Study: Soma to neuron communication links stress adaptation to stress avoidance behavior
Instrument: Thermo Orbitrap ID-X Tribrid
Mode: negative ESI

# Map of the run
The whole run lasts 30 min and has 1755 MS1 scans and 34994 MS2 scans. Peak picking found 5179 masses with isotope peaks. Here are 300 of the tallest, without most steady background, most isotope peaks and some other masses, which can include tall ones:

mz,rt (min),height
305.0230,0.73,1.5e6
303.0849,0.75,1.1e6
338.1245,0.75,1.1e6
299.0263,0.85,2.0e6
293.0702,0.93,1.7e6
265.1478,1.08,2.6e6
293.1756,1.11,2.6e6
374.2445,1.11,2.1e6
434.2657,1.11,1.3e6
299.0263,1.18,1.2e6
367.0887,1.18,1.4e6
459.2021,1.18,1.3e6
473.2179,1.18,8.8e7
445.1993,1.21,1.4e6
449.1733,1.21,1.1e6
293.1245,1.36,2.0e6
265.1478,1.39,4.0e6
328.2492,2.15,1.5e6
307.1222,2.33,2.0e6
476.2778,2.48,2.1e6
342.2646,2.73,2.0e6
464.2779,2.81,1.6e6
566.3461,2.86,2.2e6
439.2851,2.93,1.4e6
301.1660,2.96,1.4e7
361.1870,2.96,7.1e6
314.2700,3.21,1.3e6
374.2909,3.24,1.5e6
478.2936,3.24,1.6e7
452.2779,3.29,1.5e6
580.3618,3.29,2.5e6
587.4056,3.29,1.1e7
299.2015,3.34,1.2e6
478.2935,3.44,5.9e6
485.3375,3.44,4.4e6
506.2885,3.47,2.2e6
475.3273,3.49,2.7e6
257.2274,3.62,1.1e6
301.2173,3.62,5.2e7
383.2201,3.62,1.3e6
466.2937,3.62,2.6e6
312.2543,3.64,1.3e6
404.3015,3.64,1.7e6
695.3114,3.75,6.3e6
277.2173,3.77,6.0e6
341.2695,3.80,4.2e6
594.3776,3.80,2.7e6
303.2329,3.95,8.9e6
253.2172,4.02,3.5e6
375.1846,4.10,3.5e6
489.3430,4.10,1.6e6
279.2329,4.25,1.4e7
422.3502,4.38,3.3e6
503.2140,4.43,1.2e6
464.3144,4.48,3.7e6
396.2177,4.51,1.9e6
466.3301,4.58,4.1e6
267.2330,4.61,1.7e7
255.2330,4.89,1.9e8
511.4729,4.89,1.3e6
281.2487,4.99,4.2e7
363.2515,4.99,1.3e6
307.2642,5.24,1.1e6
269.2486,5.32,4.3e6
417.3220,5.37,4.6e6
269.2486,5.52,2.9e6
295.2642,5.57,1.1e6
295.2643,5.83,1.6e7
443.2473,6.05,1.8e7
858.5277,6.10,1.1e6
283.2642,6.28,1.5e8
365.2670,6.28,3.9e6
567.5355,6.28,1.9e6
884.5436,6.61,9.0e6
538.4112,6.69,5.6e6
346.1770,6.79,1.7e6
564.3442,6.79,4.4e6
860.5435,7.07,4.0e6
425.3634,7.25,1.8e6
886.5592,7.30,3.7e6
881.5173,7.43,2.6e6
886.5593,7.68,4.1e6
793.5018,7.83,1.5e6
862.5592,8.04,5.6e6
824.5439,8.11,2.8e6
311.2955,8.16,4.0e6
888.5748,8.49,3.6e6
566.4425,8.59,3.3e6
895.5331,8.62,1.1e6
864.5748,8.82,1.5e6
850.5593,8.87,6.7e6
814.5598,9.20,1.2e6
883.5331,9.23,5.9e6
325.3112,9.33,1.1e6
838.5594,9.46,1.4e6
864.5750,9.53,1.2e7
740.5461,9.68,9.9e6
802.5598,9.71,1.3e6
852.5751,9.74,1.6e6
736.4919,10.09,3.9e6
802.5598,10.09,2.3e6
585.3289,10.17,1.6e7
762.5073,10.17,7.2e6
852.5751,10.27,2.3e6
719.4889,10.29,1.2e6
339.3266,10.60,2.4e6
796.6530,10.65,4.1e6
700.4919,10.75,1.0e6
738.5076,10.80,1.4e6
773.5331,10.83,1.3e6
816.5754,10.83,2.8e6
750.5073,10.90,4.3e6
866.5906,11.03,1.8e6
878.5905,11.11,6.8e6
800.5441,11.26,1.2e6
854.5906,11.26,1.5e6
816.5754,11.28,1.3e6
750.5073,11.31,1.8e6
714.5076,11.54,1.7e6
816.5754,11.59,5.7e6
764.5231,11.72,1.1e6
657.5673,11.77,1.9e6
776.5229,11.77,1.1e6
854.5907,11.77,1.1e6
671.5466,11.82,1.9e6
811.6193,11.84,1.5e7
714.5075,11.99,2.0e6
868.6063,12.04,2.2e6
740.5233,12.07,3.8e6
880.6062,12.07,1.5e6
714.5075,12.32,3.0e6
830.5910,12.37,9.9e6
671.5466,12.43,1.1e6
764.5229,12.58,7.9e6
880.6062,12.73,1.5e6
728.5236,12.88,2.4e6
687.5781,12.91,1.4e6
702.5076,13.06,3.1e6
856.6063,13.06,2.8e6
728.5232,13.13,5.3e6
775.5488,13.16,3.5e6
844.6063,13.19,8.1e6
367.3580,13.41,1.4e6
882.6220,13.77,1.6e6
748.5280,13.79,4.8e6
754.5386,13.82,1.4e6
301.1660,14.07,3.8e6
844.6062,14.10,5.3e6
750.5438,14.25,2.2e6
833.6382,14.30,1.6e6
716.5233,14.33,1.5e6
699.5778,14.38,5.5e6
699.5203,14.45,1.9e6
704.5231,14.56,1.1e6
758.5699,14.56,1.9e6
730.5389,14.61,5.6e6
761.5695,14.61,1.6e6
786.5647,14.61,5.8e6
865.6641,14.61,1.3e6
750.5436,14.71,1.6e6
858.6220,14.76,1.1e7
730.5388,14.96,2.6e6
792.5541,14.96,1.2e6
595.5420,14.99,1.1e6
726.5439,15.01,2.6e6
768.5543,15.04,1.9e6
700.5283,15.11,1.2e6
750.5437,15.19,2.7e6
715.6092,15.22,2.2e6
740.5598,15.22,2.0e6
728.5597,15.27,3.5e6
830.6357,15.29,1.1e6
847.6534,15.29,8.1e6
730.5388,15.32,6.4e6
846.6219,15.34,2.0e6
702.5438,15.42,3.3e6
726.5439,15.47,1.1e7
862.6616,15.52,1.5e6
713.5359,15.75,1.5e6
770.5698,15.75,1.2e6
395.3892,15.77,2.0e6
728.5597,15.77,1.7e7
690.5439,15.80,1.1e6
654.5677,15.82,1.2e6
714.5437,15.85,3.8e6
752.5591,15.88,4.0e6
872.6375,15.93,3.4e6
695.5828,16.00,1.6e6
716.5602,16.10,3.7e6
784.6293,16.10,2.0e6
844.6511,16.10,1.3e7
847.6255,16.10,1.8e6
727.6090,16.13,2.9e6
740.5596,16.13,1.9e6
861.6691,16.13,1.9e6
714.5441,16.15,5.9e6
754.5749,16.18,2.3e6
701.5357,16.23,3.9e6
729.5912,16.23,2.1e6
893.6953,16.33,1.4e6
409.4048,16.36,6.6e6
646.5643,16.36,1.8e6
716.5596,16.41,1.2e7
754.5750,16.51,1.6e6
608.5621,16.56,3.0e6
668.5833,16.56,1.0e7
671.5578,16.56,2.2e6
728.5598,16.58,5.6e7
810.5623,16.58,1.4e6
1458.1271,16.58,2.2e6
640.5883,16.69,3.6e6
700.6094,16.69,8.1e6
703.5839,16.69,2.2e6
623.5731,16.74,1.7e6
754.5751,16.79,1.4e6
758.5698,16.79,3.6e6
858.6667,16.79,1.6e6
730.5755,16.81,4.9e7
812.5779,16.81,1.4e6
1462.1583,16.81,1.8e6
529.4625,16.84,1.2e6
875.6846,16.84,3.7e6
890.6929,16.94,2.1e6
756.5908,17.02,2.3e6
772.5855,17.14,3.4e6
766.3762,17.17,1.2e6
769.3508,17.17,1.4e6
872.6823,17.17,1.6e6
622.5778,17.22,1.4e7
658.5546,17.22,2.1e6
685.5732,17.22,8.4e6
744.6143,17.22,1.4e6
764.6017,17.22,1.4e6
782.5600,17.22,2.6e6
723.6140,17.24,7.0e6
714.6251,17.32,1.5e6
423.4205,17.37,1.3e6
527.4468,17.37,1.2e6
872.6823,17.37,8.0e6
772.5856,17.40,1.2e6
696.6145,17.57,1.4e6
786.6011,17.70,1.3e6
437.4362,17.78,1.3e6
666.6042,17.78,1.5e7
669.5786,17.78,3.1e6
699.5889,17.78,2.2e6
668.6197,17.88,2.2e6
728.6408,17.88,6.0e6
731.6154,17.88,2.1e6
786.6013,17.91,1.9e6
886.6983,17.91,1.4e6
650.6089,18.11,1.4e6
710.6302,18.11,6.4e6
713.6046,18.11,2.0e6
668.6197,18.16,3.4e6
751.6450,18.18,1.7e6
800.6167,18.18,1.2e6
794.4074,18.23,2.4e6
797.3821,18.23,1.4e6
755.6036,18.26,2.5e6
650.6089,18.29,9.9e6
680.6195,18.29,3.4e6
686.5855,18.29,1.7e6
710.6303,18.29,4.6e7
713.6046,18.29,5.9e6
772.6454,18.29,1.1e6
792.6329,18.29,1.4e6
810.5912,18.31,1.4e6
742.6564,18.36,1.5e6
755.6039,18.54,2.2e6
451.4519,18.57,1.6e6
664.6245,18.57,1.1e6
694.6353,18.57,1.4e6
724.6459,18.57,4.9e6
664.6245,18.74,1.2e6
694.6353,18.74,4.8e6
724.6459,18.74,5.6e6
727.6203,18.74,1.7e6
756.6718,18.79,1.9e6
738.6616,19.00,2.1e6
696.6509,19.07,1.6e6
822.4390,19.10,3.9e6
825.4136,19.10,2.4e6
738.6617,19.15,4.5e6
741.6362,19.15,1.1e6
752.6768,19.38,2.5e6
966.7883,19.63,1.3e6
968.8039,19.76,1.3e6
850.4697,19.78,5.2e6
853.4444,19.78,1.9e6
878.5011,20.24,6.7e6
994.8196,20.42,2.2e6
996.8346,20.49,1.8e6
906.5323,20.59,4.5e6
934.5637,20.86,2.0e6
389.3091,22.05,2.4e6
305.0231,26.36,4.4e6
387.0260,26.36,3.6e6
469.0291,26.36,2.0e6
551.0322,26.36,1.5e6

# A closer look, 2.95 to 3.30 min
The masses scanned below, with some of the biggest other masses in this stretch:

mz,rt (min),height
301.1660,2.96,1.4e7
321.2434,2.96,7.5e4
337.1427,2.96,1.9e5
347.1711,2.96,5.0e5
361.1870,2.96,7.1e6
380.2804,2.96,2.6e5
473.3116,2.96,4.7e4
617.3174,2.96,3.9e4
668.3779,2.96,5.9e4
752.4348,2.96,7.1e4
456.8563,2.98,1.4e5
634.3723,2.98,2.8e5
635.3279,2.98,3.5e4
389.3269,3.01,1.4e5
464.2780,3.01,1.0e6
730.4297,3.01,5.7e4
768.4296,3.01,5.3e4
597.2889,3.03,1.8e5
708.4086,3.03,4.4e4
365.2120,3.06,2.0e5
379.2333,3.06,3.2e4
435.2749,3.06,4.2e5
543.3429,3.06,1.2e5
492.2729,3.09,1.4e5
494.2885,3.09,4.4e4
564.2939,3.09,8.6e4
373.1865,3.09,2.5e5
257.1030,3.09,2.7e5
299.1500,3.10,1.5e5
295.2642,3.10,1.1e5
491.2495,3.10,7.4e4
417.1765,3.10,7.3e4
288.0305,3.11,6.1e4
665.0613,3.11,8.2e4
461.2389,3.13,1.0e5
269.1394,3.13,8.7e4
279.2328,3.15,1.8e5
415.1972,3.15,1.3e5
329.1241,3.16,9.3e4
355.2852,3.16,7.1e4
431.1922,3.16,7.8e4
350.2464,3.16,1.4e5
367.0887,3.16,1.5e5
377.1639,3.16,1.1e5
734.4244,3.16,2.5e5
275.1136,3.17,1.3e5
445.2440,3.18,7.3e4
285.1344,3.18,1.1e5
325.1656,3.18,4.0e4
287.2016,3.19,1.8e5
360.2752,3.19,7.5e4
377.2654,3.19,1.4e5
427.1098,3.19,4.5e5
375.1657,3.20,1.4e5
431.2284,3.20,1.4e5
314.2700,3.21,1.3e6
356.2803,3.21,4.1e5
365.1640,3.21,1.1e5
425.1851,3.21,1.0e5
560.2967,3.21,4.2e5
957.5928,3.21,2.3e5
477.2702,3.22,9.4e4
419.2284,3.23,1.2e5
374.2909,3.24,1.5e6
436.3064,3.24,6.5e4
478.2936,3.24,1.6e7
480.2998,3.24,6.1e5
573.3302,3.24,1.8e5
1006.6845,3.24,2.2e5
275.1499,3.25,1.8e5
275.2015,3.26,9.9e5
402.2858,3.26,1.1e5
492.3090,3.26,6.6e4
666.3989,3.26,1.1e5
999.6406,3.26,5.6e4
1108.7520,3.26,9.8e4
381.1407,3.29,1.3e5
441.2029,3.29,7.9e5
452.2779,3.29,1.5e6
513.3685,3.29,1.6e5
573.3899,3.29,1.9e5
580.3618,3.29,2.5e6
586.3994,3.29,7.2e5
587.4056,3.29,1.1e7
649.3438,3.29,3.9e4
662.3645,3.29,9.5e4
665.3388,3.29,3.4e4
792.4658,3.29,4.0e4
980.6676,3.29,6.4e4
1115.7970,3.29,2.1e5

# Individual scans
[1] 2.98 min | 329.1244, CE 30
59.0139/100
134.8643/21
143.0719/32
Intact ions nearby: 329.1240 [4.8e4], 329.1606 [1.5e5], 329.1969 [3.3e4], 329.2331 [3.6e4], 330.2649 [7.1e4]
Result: Best ion formula, uncertain: C15H21O8-. A better scan would help confirm this. The spectrum may be mixed.
Fragment ions: 59.0139 C2H3O2-; 143.0719 C7H11O3- loss of C8H10O5

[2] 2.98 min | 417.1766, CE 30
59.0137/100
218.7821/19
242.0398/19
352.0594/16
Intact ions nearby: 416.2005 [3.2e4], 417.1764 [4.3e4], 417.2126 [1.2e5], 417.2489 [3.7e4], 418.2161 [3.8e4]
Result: Composition C19H29O10-; not identified further. A better scan would help confirm this. The spectrum may be mixed.
Fragment ions: 59.0137 C2H3O2-

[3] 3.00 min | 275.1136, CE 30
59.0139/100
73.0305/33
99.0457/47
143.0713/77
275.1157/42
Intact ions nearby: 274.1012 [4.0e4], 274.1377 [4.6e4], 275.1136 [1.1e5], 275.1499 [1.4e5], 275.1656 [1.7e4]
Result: C12H19O7-; most likely C12H20O7 as [M-H]-. No structure assigned. A better scan would help confirm this. The spectrum may be mixed.
Fragment ions: 59.0139 C2H3O2-; 99.0457 C5H7O2- loss of C7H12O5; 143.0713 C7H11O3- loss of C5H8O4; 275.1157 C12H19O7- (precursor)

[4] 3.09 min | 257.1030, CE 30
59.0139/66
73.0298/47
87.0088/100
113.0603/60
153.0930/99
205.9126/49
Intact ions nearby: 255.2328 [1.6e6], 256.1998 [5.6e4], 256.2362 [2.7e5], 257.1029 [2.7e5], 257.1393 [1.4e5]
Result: Best ion formula, uncertain: C12H17O6-.
Fragment ions: 59.0139 C2H3O2- loss of C10H14O4; 73.0298 C3H5O2- loss of C9H12O4; 87.0088 C3H3O3- loss of C9H14O3; 113.0603 C6H9O2- loss of C6H8O4; 153.0930 C9H13O2- loss of C3H4O4

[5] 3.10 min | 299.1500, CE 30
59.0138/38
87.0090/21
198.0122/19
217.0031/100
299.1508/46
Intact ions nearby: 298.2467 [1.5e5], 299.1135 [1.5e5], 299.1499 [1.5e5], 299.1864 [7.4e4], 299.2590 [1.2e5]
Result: Best ion formula, uncertain: C15H23O6-. Another ion of the same compound would help confirm this. The spectrum may be mixed.

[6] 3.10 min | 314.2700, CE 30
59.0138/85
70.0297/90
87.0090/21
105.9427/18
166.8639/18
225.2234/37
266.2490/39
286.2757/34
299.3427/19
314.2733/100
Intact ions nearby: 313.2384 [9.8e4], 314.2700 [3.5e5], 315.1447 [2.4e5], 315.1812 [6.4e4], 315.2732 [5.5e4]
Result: Mass differences fit CO to 286.2757. Formula candidates: C18H36NO3- 0.88. The first would be C18H37NO3 as [M-H]-. If C18H36NO3-: assigned ions: 286.2757 C17H36NO2-, 266.2490 C17H32NO-, 225.2234 C15H29O-, 87.0090 C3H3O3-, 70.0297 C3H4NO-, 59.0138 C2H3O2-. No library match.

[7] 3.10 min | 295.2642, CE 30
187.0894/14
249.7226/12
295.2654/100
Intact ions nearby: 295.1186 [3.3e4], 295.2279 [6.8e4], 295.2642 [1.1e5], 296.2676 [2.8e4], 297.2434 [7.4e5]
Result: Best ion formula, uncertain: C19H35O2-. A better scan would help confirm this. The spectrum may be mixed.

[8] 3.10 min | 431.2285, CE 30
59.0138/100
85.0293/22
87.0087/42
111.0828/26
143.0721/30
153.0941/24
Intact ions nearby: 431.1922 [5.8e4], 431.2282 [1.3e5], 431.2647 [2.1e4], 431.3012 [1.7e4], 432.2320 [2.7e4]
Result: Best ion formula, uncertain: C21H35O9-.
Fragment ions: 59.0138 C2H3O2-; 85.0293 C4H5O2-; 87.0087 C3H3O3-; 143.0721 C7H11O3-

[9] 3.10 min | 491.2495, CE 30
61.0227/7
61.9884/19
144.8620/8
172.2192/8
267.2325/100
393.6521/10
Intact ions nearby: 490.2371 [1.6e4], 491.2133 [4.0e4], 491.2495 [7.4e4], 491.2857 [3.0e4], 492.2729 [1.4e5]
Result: Composition C23H39O11-; not identified further. A better scan would help confirm this. The spectrum may be mixed.
Fragment ions: 267.2325 C17H31O2-

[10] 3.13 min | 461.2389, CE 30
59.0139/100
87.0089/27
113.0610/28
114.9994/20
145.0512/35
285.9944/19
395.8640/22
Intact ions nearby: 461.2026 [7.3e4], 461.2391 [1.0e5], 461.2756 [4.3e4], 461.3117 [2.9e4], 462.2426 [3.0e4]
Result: Best ion formula, uncertain: C22H37O10-. The spectrum may be mixed.
Fragment ions: 59.0139 C2H3O2-; 87.0089 C3H3O3-; 113.0610 C6H9O2-; 145.0512 C6H9O4-

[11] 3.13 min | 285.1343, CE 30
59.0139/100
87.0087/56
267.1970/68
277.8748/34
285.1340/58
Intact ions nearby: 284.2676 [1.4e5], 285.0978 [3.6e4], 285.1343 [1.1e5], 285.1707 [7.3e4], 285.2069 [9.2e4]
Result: Best ion formula, uncertain: C14H21O6-. The spectrum may be mixed.
Fragment ions: 59.0139 C2H3O2-; 87.0087 C3H3O3- loss of C11H18O3; 285.1340 C14H21O6- (precursor)

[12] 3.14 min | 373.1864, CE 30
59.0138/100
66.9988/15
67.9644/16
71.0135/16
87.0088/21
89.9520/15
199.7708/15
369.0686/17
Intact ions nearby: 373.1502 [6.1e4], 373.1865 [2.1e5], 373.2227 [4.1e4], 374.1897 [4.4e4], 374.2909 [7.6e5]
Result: Best ion formula, uncertain: C18H29O8-.
Fragment ions: 59.0138 C2H3O2-; 71.0135 C3H3O2-; 87.0088 C3H3O3-

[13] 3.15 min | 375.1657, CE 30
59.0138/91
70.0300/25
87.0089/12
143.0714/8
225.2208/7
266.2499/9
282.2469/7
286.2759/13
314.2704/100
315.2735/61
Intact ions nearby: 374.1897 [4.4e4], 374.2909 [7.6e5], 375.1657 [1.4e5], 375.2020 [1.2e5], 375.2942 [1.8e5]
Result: Composition C17H27O9-; not identified further. A better scan would help confirm this. Some main peaks are unassigned, so the spectrum may be mixed. The spectrum may be mixed.

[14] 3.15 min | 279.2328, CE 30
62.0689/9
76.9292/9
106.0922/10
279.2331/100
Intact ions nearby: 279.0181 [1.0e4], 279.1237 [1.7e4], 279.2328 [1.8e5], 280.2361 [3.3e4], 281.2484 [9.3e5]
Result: Composition C18H31O2-; not identified further. Another ion of the same compound would help confirm this.

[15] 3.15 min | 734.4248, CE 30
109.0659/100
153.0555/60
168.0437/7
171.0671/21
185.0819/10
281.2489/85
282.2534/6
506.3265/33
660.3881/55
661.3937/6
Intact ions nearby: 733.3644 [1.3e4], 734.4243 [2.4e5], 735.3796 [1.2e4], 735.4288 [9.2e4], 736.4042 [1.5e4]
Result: Composition C36H65NO12P-; not identified further. Class: Glycerophospholipids.
Fragment ions: 109.0659 C7H9O-; 153.0555 C8H9O3-; 168.0437 C4H11NO4P-; 171.0671 C8H11O4-; 185.0819 C9H13O4-; 281.2489 C18H33O2-; 506.3265 C25H49NO7P-; 660.3881 C33H59NO10P- loss of C3H6O2

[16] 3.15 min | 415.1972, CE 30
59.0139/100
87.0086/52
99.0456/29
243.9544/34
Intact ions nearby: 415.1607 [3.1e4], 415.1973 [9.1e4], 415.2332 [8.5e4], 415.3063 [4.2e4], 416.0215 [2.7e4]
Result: Best ion formula, uncertain: C20H31O9-. The spectrum may be mixed.
Fragment ions: 59.0139 C2H3O2-; 87.0086 C3H3O3-; 99.0456 C5H7O2-

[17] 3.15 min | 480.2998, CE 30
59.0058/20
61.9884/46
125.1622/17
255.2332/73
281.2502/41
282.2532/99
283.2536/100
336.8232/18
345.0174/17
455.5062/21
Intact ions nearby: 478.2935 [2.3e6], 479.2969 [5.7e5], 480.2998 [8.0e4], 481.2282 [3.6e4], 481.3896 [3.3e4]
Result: Best ion formula, uncertain: C23H45NO7P-. The selected precursor is its M+2 isotope peak.

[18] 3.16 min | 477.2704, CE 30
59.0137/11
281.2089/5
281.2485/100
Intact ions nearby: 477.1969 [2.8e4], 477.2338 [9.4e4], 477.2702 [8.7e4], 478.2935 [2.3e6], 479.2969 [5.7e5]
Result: Best ion formula, uncertain: C23H41O10-. A better scan would help confirm this. The spectrum may be mixed.
Fragment ions: 59.0137 C2H3O2-; 281.2485 C18H33O2- loss of C5H8O8

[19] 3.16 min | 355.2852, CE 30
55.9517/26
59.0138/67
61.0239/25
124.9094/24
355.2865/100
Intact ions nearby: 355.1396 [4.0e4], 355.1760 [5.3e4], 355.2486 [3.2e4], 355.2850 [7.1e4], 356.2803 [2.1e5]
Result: Composition C21H39O4-; not identified further. The spectrum may be mixed.

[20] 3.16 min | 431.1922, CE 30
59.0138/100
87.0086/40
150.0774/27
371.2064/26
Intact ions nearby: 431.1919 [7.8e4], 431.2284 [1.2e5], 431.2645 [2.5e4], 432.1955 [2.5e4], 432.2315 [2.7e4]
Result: Best ion formula, uncertain: C20H31O10-. The spectrum may be mixed.
Fragment ions: 59.0138 C2H3O2-; 87.0086 C3H3O3-

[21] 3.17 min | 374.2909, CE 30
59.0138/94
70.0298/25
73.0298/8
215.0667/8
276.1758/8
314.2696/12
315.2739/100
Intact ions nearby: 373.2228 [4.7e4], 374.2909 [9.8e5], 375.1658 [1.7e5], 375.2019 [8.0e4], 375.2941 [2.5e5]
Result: Best ion formula, uncertain: C20H40NO5-.
Fragment ions: 59.0138 C2H3O2-; 70.0298 C3H4NO-; 73.0298 C3H5O2-; 314.2696 C18H36NO3- loss of C2H4O2

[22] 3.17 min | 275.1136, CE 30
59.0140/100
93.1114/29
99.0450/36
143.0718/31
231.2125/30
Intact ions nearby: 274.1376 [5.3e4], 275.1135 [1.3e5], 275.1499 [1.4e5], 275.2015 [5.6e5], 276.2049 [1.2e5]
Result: Composition C12H19O7-; not identified further. A better scan would help confirm this. The spectrum may be mixed.
Fragment ions: 59.0140 C2H3O2-; 99.0450 C5H7O2- loss of C7H12O5; 143.0718 C7H11O3- loss of C5H8O4

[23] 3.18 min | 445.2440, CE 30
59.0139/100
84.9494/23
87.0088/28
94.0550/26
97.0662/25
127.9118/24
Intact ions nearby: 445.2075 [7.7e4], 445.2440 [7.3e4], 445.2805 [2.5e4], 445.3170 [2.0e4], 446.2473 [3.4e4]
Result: Best ion formula, uncertain: C22H37O9-. A better scan would help confirm this. The spectrum may be mixed.
Fragment ions: 59.0139 C2H3O2-; 87.0088 C3H3O3-; 97.0662 C6H9O-

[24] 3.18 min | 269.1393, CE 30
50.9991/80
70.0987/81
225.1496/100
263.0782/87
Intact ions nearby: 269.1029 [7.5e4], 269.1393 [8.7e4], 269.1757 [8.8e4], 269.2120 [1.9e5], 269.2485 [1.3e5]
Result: Best ion formula, uncertain: C14H21O5-. The spectrum may be mixed.

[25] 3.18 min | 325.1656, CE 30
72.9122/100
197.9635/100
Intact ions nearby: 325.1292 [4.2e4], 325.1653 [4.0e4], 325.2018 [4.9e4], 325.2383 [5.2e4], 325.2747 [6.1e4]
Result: Best ion formula, uncertain: C17H25O6-. Another ion of the same compound would help confirm this. The spectrum may be mixed.

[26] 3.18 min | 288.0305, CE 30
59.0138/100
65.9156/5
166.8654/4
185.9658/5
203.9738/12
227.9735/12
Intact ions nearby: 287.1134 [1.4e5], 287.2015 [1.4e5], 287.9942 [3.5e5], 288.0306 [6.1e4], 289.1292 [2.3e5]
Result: Formula candidates: C11H12Cl2N3O2- 0.13. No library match. The spectrum may be mixed.

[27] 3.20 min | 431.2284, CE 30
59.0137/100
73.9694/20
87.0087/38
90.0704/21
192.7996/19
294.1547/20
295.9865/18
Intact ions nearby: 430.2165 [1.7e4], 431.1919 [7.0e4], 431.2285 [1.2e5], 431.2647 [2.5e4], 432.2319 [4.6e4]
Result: Composition C21H35O9-; not identified further. A better scan would help confirm this.
Fragment ions: 59.0137 C2H3O2-; 87.0087 C3H3O3-

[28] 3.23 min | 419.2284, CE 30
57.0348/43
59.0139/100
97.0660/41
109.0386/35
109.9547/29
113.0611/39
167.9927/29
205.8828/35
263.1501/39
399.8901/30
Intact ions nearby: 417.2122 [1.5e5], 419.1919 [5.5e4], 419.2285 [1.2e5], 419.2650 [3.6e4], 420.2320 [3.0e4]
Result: Composition C20H35O9-; not identified further.
Fragment ions: 57.0348 C3H5O-; 59.0139 C2H3O2-; 97.0660 C6H9O-; 113.0611 C6H9O2-; 263.1501 C12H23O6- loss of C8H12O3

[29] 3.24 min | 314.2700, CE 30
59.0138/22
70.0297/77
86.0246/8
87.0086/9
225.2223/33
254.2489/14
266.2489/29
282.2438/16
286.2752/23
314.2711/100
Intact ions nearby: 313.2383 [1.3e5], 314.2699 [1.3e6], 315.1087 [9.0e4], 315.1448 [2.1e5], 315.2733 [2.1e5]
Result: Comes out with scan 21, and together they fit one molecule, C18H37NO3, as [M+CH3COO]- there and [M-H]- here. That would make the ion C18H36NO3-.
Fragment ions: 59.0138 C2H3O2-; 70.0297 C3H4NO-; 86.0246 C3H4NO2-; 87.0086 C3H3O3-; 225.2223 C15H29O- loss of C3H7NO2; 254.2489 C16H32NO- loss of C2H4O2; 266.2489 C17H32NO- loss of CH4O2; 282.2438 C17H32NO2- loss of CH4O; 286.2752 C17H36NO2- loss of CO; 314.2711 C18H36NO3- (precursor)

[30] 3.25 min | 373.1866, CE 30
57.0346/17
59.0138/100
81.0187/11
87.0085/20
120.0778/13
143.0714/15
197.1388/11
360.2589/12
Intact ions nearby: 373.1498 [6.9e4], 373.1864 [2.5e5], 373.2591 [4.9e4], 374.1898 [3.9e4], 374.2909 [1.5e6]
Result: Composition C18H29O8-; not identified further.
Fragment ions: 57.0346 C3H5O-; 59.0138 C2H3O2-; 87.0085 C3H3O3-; 143.0714 C7H11O3-

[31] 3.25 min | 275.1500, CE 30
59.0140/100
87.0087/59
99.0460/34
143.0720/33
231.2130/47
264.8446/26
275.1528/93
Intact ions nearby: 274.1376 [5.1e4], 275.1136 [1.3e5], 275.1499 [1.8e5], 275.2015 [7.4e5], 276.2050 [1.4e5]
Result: Composition C13H23O6-; not identified further.
Fragment ions: 59.0140 C2H3O2-; 87.0087 C3H3O3- loss of C10H20O3; 99.0460 C5H7O2- loss of C8H16O4; 143.0720 C7H11O3- loss of C6H12O3; 275.1528 C13H23O6- (precursor)

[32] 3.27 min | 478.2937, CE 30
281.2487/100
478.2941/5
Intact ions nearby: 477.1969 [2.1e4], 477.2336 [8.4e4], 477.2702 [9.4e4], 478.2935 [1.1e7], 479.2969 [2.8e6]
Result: Composition C23H45NO7P-; not identified further. Class: Glycerophospholipids. Possibly formed in the source.
Fragment ions: 281.2487 C18H33O2- loss of C5H12NO5P; 478.2941 C23H45NO7P- (precursor)

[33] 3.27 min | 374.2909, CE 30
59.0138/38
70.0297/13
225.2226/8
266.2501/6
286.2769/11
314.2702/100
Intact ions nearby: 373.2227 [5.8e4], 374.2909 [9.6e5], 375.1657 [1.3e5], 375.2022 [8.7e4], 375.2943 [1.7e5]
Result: Composition C20H40NO5-; not identified further. Class: Carboxylic acids and derivatives.
Fragment ions: 59.0138 C2H3O2-; 70.0297 C3H4NO-; 225.2226 C15H29O- loss of C5H11NO4; 314.2702 C18H36NO3- loss of C2H4O2

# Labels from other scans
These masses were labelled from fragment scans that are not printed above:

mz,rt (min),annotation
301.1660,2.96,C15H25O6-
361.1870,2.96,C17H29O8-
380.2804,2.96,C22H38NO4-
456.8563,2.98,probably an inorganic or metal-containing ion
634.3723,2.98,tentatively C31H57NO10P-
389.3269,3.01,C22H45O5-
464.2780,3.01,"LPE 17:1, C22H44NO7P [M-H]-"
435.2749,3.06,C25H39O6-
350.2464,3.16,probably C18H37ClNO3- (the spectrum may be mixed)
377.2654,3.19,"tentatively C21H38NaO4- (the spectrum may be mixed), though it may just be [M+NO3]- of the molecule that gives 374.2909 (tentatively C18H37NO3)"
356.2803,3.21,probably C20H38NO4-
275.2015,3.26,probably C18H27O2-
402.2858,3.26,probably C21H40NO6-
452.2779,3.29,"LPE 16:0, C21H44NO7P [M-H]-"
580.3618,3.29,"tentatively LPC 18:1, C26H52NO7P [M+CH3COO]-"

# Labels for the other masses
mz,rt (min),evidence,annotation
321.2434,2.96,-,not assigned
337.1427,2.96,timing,probably [M+Cl]- of the molecule that gives 301.1660 (C15H26O6)
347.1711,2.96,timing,probably [M+HCOO]- of the molecule that gives 301.1660 (C15H26O6)
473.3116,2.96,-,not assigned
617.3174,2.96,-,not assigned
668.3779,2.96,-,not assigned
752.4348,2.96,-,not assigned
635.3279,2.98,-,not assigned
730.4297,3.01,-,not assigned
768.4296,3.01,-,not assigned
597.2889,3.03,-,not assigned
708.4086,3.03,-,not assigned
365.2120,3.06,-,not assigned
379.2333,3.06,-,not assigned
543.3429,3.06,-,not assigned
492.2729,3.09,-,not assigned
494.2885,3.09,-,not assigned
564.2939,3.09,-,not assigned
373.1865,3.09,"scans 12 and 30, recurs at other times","tentatively C18H29O8- (perhaps background, or a peak's tail)"
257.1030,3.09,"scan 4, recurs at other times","tentatively C12H17O6- (perhaps background, or a peak's tail)"
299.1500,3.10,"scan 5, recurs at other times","tentatively C15H23O6- (the spectrum may be mixed) (perhaps background, or a peak's tail)"
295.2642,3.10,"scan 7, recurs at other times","tentatively C19H35O2- (the spectrum may be mixed) (perhaps background, or a peak's tail)"
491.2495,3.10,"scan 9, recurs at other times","probably C23H39O11- (the spectrum may be mixed) (perhaps background, or a peak's tail)"
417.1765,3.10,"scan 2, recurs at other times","probably C19H29O10- (the spectrum may be mixed) (perhaps background, or a peak's tail)"
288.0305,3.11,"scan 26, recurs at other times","not assigned (perhaps background, or a peak's tail)"
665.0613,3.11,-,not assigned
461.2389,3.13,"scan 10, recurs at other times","tentatively C22H37O10- (the spectrum may be mixed) (perhaps background, or a peak's tail)"
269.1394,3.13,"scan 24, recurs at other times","tentatively C14H21O5- (the spectrum may be mixed) (perhaps background, or a peak's tail)"
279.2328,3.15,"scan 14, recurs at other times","probably C18H31O2- (perhaps background, or a peak's tail)"
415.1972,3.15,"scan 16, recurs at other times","tentatively C20H31O9- (the spectrum may be mixed) (perhaps background, or a peak's tail)"
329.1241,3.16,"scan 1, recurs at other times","tentatively C15H21O8- (the spectrum may be mixed) (perhaps background, or a peak's tail)"
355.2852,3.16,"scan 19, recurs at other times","probably C21H39O4- (the spectrum may be mixed) (perhaps background, or a peak's tail)"
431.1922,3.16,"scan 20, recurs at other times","tentatively C20H31O10- (the spectrum may be mixed) (perhaps background, or a peak's tail)"
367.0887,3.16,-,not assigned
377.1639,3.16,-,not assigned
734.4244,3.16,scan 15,C36H65NO12P-
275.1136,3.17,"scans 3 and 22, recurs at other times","probably C12H20O7 [M-H]- (the spectrum may be mixed) (perhaps background, or a peak's tail)"
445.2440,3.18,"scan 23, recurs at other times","tentatively C22H37O9- (the spectrum may be mixed) (perhaps background, or a peak's tail)"
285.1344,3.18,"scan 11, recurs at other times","tentatively C14H21O6- (the spectrum may be mixed) (perhaps background, or a peak's tail)"
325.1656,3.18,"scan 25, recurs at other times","tentatively C17H25O6- (the spectrum may be mixed) (perhaps background, or a peak's tail)"
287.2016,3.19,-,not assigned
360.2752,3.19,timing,probably [M+HCOO]- of the molecule that gives 374.2909 (tentatively C18H37NO3)
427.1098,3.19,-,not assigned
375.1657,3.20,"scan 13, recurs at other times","probably C17H27O9- (the spectrum may be mixed) (perhaps background, or a peak's tail)"
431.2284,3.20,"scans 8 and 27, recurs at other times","tentatively C21H35O9- (perhaps background, or a peak's tail)"
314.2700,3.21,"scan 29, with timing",probably [M-H]- of the molecule that gives 374.2909 (tentatively C18H37NO3)
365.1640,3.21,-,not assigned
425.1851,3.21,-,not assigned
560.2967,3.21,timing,probably [M-H+CH3COONa]- of the molecule that gives 478.2936 (C23H46NO7P)
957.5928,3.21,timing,probably [2M-H]- of the molecule that gives 478.2936 (C23H46NO7P)
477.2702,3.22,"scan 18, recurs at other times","tentatively C23H41O10- (the spectrum may be mixed) (perhaps background, or a peak's tail)"
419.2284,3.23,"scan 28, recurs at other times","C20H35O9- (perhaps background, or a peak's tail)"
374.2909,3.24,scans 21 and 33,"tentatively C20H40NO5-, which with 314.2700 and 360.2752 fits [M+CH3COO]- of C18H37NO3"
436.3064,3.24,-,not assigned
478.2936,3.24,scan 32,"C23H45NO7P-, which with 560.2967 and 957.5928 fits [M-H]- of C23H46NO7P"
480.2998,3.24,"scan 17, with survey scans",probably an isotope peak of 478.2936
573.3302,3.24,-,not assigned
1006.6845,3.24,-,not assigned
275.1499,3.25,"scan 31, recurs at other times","C13H23O6- (perhaps background, or a peak's tail)"
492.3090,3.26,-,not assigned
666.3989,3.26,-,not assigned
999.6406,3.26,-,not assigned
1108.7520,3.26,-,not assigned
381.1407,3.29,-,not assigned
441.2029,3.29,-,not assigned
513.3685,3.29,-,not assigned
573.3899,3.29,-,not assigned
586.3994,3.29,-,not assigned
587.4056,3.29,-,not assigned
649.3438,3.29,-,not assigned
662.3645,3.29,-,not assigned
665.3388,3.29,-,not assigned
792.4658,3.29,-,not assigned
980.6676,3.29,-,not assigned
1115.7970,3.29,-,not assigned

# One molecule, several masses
- At 2.96 min, 3 masses probably come from one molecule, C15H26O6: 301.1660 [M-H]-, 347.1711 [M+HCOO]- and 337.1427 [M+Cl]-.
- At 3.24 min, 3 masses probably come from one molecule, C23H46NO7P: 478.2936 [M-H]-, 560.2967 [M-H+CH3COONa]- and 957.5928 [2M-H]-.
- At 3.24 min, 3 masses probably come from one molecule, C18H37NO3: 374.2909 [M+CH3COO]-, 314.2700 [M-H]- and 360.2752 [M+HCOO]-.